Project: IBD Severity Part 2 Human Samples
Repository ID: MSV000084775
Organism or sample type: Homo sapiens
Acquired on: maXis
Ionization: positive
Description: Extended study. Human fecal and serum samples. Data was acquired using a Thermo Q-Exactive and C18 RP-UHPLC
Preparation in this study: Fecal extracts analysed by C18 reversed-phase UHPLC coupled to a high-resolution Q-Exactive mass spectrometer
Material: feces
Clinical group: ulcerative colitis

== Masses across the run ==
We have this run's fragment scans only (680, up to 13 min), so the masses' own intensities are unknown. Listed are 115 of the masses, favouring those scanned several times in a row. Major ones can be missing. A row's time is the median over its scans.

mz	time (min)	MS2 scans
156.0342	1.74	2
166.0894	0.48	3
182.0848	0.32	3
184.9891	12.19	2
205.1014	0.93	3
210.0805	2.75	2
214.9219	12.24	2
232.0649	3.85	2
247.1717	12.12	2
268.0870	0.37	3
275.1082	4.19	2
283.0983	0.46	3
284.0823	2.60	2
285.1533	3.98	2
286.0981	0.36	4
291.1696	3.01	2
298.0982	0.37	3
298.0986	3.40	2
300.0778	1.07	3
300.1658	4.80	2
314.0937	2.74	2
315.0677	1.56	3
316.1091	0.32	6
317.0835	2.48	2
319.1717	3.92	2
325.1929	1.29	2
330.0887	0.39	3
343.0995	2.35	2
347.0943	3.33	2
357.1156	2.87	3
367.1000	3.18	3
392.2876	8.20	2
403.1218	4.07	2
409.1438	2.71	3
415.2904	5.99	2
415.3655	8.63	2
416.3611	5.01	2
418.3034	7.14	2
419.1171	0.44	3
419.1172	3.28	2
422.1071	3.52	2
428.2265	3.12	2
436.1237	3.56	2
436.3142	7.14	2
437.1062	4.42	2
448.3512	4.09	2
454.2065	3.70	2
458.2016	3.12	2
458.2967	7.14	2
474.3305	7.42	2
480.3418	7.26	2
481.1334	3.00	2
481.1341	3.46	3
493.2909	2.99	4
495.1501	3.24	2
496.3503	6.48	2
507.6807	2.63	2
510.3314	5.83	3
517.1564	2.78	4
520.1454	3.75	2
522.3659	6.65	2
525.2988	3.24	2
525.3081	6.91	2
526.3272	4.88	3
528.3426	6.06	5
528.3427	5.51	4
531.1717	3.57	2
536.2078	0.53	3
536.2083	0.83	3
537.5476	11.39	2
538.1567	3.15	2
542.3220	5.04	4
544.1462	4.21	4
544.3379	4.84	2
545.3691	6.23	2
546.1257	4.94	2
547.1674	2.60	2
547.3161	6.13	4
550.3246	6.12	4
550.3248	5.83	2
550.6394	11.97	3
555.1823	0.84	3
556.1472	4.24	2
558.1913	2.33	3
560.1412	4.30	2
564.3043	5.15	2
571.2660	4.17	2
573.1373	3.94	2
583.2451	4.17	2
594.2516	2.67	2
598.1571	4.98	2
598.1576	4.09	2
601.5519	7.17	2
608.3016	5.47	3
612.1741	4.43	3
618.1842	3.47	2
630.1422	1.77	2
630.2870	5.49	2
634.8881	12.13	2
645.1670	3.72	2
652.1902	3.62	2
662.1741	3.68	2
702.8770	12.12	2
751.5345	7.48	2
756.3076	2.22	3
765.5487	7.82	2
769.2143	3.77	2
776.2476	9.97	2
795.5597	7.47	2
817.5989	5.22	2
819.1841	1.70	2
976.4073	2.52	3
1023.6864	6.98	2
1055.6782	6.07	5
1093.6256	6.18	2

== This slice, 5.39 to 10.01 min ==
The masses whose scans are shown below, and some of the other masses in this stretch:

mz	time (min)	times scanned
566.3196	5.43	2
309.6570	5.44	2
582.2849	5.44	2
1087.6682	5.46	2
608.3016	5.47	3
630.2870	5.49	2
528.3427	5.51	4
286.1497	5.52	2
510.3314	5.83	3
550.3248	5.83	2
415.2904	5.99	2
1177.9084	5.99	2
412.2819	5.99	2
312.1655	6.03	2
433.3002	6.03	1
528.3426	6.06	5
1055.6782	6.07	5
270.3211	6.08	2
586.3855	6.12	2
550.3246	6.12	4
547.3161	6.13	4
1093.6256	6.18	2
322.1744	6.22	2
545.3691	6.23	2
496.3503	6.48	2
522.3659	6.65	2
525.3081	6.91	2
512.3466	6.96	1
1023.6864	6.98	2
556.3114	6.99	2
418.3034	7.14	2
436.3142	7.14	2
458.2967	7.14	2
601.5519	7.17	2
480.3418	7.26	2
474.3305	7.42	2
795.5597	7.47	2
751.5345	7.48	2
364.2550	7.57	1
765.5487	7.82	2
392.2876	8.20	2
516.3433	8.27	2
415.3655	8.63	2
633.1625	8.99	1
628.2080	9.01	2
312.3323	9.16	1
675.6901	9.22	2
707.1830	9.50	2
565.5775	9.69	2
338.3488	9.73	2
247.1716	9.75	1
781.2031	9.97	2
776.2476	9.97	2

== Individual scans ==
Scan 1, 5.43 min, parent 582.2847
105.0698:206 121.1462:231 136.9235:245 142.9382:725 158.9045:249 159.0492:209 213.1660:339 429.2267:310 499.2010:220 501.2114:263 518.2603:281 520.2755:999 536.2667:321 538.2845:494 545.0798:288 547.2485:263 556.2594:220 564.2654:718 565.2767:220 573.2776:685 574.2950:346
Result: Best ion formula, uncertain: C31H45KNO7+. This ion alone may not settle the call.
Fragment ions: m/z 105.0698 C8H9+ | m/z 142.9382 C2KO5+ | m/z 499.2010 C26H36KO7+ (C5H9N lost) | m/z 518.2603 C30H41KNO4+ (CH2O2 + H2O lost) | m/z 520.2755 C30H43KNO4+ (CH2O3 lost) | m/z 538.2845 C30H45KNO5+ (CO2 lost) | m/z 547.2485 C31H40KO6+ (H2O + NH3 lost) | m/z 556.2594 C29H43KNO7+ (C2H2 lost) | m/z 564.2654 C31H43KNO6+ (H2O lost)

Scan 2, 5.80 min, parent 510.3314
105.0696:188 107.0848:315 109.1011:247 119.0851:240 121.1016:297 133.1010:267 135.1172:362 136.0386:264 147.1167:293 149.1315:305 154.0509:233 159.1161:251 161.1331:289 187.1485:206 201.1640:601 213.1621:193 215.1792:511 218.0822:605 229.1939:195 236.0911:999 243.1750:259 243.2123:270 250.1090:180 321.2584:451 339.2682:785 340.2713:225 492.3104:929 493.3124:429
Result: Best ion formula, uncertain: C28H48NO5S+. Class: Steroids and steroid derivatives.
Fragment ions: m/z 105.0696 C8H9+ | m/z 107.0848 C8H11+ | m/z 109.1011 C8H13+ | m/z 119.0851 C9H11+ | m/z 121.1016 C9H13+ | m/z 133.1010 C10H13+ | m/z 135.1172 C10H15+ | m/z 136.0386 C7H6NO2+ | m/z 147.1167 C11H15+ | m/z 149.1315 C11H17+ | m/z 159.1161 C12H15+ | m/z 213.1621 C16H21+ | m/z 229.1939 C17H25+ | m/z 250.1090 C10H20NO4S+ | m/z 492.3104 C28H46NO4S+ (H2O lost)

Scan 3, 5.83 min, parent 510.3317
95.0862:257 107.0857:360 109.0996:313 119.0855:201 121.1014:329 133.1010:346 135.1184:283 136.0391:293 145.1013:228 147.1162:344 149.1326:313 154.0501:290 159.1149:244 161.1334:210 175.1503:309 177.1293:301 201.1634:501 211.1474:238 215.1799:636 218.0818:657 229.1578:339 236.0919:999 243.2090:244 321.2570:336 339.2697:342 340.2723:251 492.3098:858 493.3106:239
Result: Best ion formula, uncertain: C28H48NO5S+. Class: Steroids and steroid derivatives.
Fragment ions: m/z 95.0862 C7H11+ | m/z 107.0857 C8H11+ | m/z 109.0996 C8H13+ | m/z 119.0855 C9H11+ | m/z 121.1014 C9H13+ | m/z 133.1010 C10H13+ | m/z 136.0391 C7H6NO2+ | m/z 145.1013 C11H13+ | m/z 147.1162 C11H15+ | m/z 149.1326 C11H17+ | m/z 154.0501 C7H8NO3+ | m/z 159.1149 C12H15+ | m/z 175.1503 C10H23S+ | m/z 177.1293 C9H21OS+ | m/z 201.1634 C15H21+ | m/z 211.1474 C16H19+ | m/z 229.1578 C16H21O+ | m/z 243.2090 C18H27+ | m/z 321.2570 C21H37S+ | m/z 492.3098 C28H46NO4S+ (H2O lost)

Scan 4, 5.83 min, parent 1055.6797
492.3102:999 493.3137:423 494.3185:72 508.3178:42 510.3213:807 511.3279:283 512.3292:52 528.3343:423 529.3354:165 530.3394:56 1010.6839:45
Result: Ion formula C56H99N2O12S2+; adduct and structure open. A better scan would help confirm this.
Ranked candidates for C28H49NO6S [2M+H]+: CC(CCC(=O)NCC(C)(C)S(=O)(=O)O)C1CCC2C3C(O)CC4CC(O)CCC4(C)C3CCC12C, p=0.23 | CC(CCC(=O)NC(C)(C)CS(=O)(=O)O)C1CCC2C3C(O)CC4CC(O)CCC4(C)C3CCC12C, p=0.07 | CC(CCC(=O)NC(C)(C)CS(=O)(=O)O)C1CCC2C3CCC4CC(O)CCC4(C)C3CC(O)C12C, p=0.06 | CC(CCC(=O)NCC(C)(C)S(=O)(=O)O)C1CCC2C3CCC4CC(O)CCC4(C)C3CC(O)C12C (in silico), p=0.05 | none of these, p=0.59

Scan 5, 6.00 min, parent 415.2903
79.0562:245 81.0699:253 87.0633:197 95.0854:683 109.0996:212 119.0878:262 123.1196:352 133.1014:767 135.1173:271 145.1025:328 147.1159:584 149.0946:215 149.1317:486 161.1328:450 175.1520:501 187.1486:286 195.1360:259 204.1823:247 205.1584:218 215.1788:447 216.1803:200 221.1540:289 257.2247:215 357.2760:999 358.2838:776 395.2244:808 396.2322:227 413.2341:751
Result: Best ion formula, uncertain: C26H39O4+. May be an in-source fragment.
Fragment ions: m/z 81.0699 C6H9+ | m/z 95.0854 C7H11+ | m/z 109.0996 C8H13+ | m/z 133.1014 C10H13+ | m/z 135.1173 C10H15+ | m/z 147.1159 C11H15+ | m/z 149.0946 C10H13O+ | m/z 149.1317 C11H17+ | m/z 161.1328 C12H17+ | m/z 187.1486 C14H19+ | m/z 195.1360 C12H19O2+ | m/z 205.1584 C14H21O+ | m/z 215.1788 C16H23+ | m/z 221.1540 C14H21O2+ | m/z 257.2247 C19H29+ | m/z 357.2760 C24H37O2+ (C2H2O2 lost)

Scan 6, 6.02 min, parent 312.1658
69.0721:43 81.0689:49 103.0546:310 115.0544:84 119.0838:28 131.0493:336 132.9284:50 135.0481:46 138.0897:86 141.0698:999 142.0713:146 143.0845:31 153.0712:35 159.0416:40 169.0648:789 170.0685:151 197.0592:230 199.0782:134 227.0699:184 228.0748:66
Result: Best ion formula, uncertain: C16H26NO3S+.
Fragment ions: m/z 81.0689 C6H9+ | m/z 103.0546 C8H7+ | m/z 115.0544 C9H7+ | m/z 131.0493 C9H7O+ | m/z 135.0481 C5H11O2S+ | m/z 138.0897 C8H12NO+ | m/z 141.0698 C11H9+ | m/z 159.0416 C10H7O2+ | m/z 169.0648 C12H9O+ | m/z 199.0782 C10H15O2S+ | m/z 227.0699 C11H15O3S+ (C5H11N lost)

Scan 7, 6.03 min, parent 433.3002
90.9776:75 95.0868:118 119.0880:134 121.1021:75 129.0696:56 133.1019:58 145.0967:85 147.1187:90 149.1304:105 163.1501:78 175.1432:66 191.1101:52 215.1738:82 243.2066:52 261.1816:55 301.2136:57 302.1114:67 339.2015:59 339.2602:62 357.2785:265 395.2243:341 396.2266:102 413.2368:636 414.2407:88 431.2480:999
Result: Best ion formula, uncertain: C26H41O5+. Much of the strong signal is not assigned to this ion.

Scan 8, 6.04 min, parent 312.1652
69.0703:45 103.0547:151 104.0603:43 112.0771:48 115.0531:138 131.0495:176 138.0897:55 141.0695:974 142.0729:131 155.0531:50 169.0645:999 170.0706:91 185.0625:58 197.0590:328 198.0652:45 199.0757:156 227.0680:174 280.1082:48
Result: Best ion formula, uncertain: C16H26NO3S+.
Fragment ions: m/z 69.0703 C5H9+ | m/z 103.0547 C8H7+ | m/z 115.0531 C9H7+ | m/z 131.0495 C9H7O+ | m/z 138.0897 C8H12NO+ | m/z 141.0695 C11H9+ | m/z 155.0531 C8H11OS+ | m/z 169.0645 C12H9O+ | m/z 185.0625 C9H13O2S+ | m/z 199.0757 C10H15O2S+

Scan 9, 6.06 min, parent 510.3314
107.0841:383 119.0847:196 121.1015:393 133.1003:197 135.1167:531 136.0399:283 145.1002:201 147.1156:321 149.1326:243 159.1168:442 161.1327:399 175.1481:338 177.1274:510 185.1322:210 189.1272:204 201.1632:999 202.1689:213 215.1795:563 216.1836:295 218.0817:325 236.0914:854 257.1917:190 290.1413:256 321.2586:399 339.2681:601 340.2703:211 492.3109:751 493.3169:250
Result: Best ion formula, uncertain: C28H48NO5S+. Class: Steroids and steroid derivatives.
Fragment ions: m/z 107.0841 C8H11+ | m/z 119.0847 C9H11+ | m/z 121.1015 C9H13+ | m/z 133.1003 C10H13+ | m/z 135.1167 C10H15+ | m/z 136.0399 C7H6NO2+ | m/z 145.1002 C11H13+ | m/z 147.1156 C11H15+ | m/z 149.1326 C11H17+ | m/z 159.1168 C12H15+ | m/z 161.1327 C12H17+ | m/z 175.1481 C13H19+ | m/z 177.1274 C12H17O+ | m/z 185.1322 C14H17+ | m/z 189.1272 C13H17O+ | m/z 201.1632 C15H21+ | m/z 257.1917 C15H29OS+ | m/z 290.1413 C13H24NO4S+ | m/z 492.3109 C28H46NO4S+ (H2O lost)

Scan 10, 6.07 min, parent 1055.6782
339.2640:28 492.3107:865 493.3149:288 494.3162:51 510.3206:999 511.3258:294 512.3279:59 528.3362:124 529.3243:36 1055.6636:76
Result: Ion formula C56H99N2O12S2+; adduct and structure open. A better scan would help confirm this.
Ranked candidates for C28H49NO6S [2M+H]+: CC(CCC(=O)NCC(C)(C)S(=O)(=O)O)C1CCC2C3C(O)CC4CC(O)CCC4(C)C3CCC12C, p=0.21 | CC(CCC(=O)NC(C)(C)CS(=O)(=O)O)C1CCC2C3C(O)CC4CC(O)CCC4(C)C3CCC12C, p=0.06 | CC(CCC(=O)NC(C)(C)CS(=O)(=O)O)C1CCC2C3CCC4CC(O)CCC4(C)C3CC(O)C12C, p=0.05 | CC(CCC(=O)NCC(C)(C)S(=O)(=O)O)C1CCC2C3CCC4CC(O)CCC4(C)C3CC(O)C12C (in silico), p=0.04 | none of these, p=0.64

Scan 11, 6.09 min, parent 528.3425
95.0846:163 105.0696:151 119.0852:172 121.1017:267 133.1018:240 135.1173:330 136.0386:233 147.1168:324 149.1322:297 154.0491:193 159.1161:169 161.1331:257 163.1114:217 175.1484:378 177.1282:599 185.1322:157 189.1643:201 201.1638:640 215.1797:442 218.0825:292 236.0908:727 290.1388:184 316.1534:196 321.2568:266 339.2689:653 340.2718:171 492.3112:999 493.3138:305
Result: Best ion formula, uncertain: C28H50NO6S+. This ion alone may not settle the call.
Fragment ions: m/z 95.0846 C7H11+ | m/z 105.0696 C8H9+ | m/z 119.0852 C9H11+ | m/z 121.1017 C9H13+ | m/z 133.1018 C10H13+ | m/z 135.1173 C10H15+ | m/z 136.0386 C7H6NO2+ | m/z 147.1168 C11H15+ | m/z 149.1322 C11H17+ | m/z 154.0491 C7H8NO3+ | m/z 159.1161 C12H15+ | m/z 163.1114 C11H15O+ | m/z 175.1484 C13H19+ | m/z 185.1322 C14H17+ | m/z 236.0908 C12H14NO4+ | m/z 316.1534 C15H26NO4S+ | m/z 321.2568 C21H37S+ | m/z 339.2689 C21H39OS+ | m/z 492.3112 C28H46NO4S+ (2 H2O lost)

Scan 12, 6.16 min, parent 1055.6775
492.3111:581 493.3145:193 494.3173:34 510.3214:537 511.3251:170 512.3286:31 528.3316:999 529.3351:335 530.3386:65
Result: Best ion formula, uncertain: C56H99N2O12S2+. A better scan would help confirm this.

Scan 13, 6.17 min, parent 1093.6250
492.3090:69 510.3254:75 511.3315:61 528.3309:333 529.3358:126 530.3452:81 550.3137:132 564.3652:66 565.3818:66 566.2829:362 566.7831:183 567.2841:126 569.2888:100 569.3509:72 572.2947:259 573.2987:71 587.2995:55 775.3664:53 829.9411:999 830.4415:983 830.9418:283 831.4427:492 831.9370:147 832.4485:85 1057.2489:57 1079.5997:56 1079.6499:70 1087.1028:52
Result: Best ion formula, uncertain: C62H90KN2O12+. This ion alone may not settle the call.

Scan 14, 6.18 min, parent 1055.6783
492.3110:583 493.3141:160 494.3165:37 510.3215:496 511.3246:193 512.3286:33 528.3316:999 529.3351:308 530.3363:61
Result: Best ion formula, uncertain: C56H99N2O12S2+. A better scan would help confirm this.

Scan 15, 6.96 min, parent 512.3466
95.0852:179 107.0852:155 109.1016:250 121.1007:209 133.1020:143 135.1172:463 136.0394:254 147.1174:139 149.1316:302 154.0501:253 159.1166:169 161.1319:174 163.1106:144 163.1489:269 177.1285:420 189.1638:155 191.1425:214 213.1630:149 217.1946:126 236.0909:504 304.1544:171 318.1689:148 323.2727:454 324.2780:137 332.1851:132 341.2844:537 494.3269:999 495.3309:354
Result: Best ion formula, uncertain: C25H46N5O6+. The call may need more than this one scan.
Fragment ions: m/z 95.0852 C7H11+ | m/z 107.0852 C8H11+ | m/z 109.1016 C8H13+ | m/z 121.1007 C9H13+ | m/z 133.1020 C10H13+ | m/z 135.1172 C10H15+ | m/z 136.0394 C7H6NO2+ | m/z 147.1174 C11H15+ | m/z 149.1316 C11H17+ | m/z 154.0501 C7H8NO3+ | m/z 159.1166 C12H15+ | m/z 161.1319 C12H17+ | m/z 163.1106 C11H15O+ | m/z 163.1489 C12H19+ | m/z 177.1285 C12H17O+ | m/z 189.1638 C14H21+ | m/z 191.1425 C13H19O+ | m/z 213.1630 C16H21+ | m/z 217.1946 C16H25+ | m/z 494.3269 C25H44N5O5+ (H2O lost)

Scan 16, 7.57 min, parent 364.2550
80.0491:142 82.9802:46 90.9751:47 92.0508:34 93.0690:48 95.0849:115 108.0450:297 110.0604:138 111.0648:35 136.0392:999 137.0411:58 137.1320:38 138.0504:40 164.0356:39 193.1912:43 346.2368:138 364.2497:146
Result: [M+H]+ of C21H33NO4; probably 2-hydroxy-5-(tetradecanoylamino)benzoic acid, CCCCCCCCCCCCCC(=O)Nc1ccc(O)c(C(=O)O)c1 or a near isomer.
Fragment ions: m/z 80.0491 C5H6N+ | m/z 93.0690 C7H9+ | m/z 95.0849 C7H11+ | m/z 108.0450 C6H6NO+ | m/z 110.0604 C6H8NO+ | m/z 136.0392 C7H6NO2+ | m/z 346.2368 C21H32NO3+ (H2O lost) | m/z 364.2497 C21H34NO4+ precursor

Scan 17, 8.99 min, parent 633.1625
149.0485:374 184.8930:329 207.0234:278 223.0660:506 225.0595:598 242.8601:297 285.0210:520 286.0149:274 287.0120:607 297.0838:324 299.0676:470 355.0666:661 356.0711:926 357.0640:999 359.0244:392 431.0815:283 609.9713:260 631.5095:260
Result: Reads as siloxane background ion. A better scan would help confirm this.

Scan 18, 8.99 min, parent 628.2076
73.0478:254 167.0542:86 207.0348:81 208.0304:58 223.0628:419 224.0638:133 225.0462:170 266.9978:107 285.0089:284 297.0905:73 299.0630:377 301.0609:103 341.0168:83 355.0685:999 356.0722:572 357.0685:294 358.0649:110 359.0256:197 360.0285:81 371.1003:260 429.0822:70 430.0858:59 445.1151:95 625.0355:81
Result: Reads as siloxane background ion.

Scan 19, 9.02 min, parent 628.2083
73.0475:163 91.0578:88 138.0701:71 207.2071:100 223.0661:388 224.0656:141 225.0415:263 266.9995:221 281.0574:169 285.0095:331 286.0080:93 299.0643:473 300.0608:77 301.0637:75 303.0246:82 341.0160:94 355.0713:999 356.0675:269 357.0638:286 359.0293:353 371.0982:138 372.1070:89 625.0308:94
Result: Reads as siloxane background ion.

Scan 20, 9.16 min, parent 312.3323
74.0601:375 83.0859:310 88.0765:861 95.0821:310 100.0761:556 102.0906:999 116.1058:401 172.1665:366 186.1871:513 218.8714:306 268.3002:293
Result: Ion C20H42NO+, likely [M+H]+ of C20H41NO; structure open.
Fragment ions: m/z 74.0601 C3H8NO+ | m/z 83.0859 C6H11+ | m/z 88.0765 C4H10NO+ | m/z 100.0761 C5H10NO+ | m/z 102.0906 C5H12NO+ | m/z 116.1058 C6H14NO+ | m/z 268.3002 C18H38N+ (C2H4O lost)

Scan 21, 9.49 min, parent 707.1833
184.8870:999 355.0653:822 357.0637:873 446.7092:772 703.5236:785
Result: Ion formula C30H36NaO18+; adduct and structure open. This ion alone may not settle the call.

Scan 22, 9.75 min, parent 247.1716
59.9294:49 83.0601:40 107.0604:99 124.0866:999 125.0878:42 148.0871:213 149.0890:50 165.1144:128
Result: Best ion formula, uncertain: C16H23O2+.

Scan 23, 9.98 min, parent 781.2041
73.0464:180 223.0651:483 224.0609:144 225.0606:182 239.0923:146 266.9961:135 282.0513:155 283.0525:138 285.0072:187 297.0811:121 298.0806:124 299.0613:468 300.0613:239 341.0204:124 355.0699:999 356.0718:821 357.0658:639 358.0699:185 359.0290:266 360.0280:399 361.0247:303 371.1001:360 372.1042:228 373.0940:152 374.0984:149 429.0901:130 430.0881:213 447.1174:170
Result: Reads as siloxane background ion. A better scan would help confirm this.

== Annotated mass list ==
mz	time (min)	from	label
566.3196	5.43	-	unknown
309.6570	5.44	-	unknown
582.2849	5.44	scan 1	tentatively C31H45KNO7+
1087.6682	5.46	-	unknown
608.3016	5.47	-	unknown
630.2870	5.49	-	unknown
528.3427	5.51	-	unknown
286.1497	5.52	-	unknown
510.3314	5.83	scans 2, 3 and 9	tentatively C28H48NO5S+
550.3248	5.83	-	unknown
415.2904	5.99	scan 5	tentatively C26H39O4+
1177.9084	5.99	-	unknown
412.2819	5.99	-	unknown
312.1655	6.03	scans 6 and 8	tentatively C16H26NO3S+
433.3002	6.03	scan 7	tentatively C26H41O5+ (the spectrum may be mixed)
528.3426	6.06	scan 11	tentatively C28H50NO6S+
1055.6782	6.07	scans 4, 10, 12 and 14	probably C56H99N2O12S2+
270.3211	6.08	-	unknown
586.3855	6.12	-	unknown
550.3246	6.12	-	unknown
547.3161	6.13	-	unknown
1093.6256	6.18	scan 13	tentatively C62H90KN2O12+
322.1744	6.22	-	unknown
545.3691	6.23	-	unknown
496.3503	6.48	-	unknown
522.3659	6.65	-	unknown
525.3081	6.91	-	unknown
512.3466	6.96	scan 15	tentatively C25H46N5O6+
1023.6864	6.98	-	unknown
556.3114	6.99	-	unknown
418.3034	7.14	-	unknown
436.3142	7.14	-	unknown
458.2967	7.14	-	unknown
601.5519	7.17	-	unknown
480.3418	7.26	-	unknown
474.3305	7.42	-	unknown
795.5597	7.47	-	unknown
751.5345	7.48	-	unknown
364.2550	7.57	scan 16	likely 2-hydroxy-5-(tetradecanoylamino)benzoic acid or an isomer, C21H33NO4 [M+H]+
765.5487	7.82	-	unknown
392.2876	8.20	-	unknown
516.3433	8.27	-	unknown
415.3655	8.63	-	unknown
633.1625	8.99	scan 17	probably a siloxane background ion
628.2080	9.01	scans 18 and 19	probably a siloxane background ion
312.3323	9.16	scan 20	probably C20H41NO [M+H]+
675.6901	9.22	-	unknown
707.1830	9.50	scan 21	probably C30H36NaO18+
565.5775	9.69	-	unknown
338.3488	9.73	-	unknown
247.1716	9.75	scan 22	tentatively C16H23O2+
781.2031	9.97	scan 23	probably a siloxane background ion
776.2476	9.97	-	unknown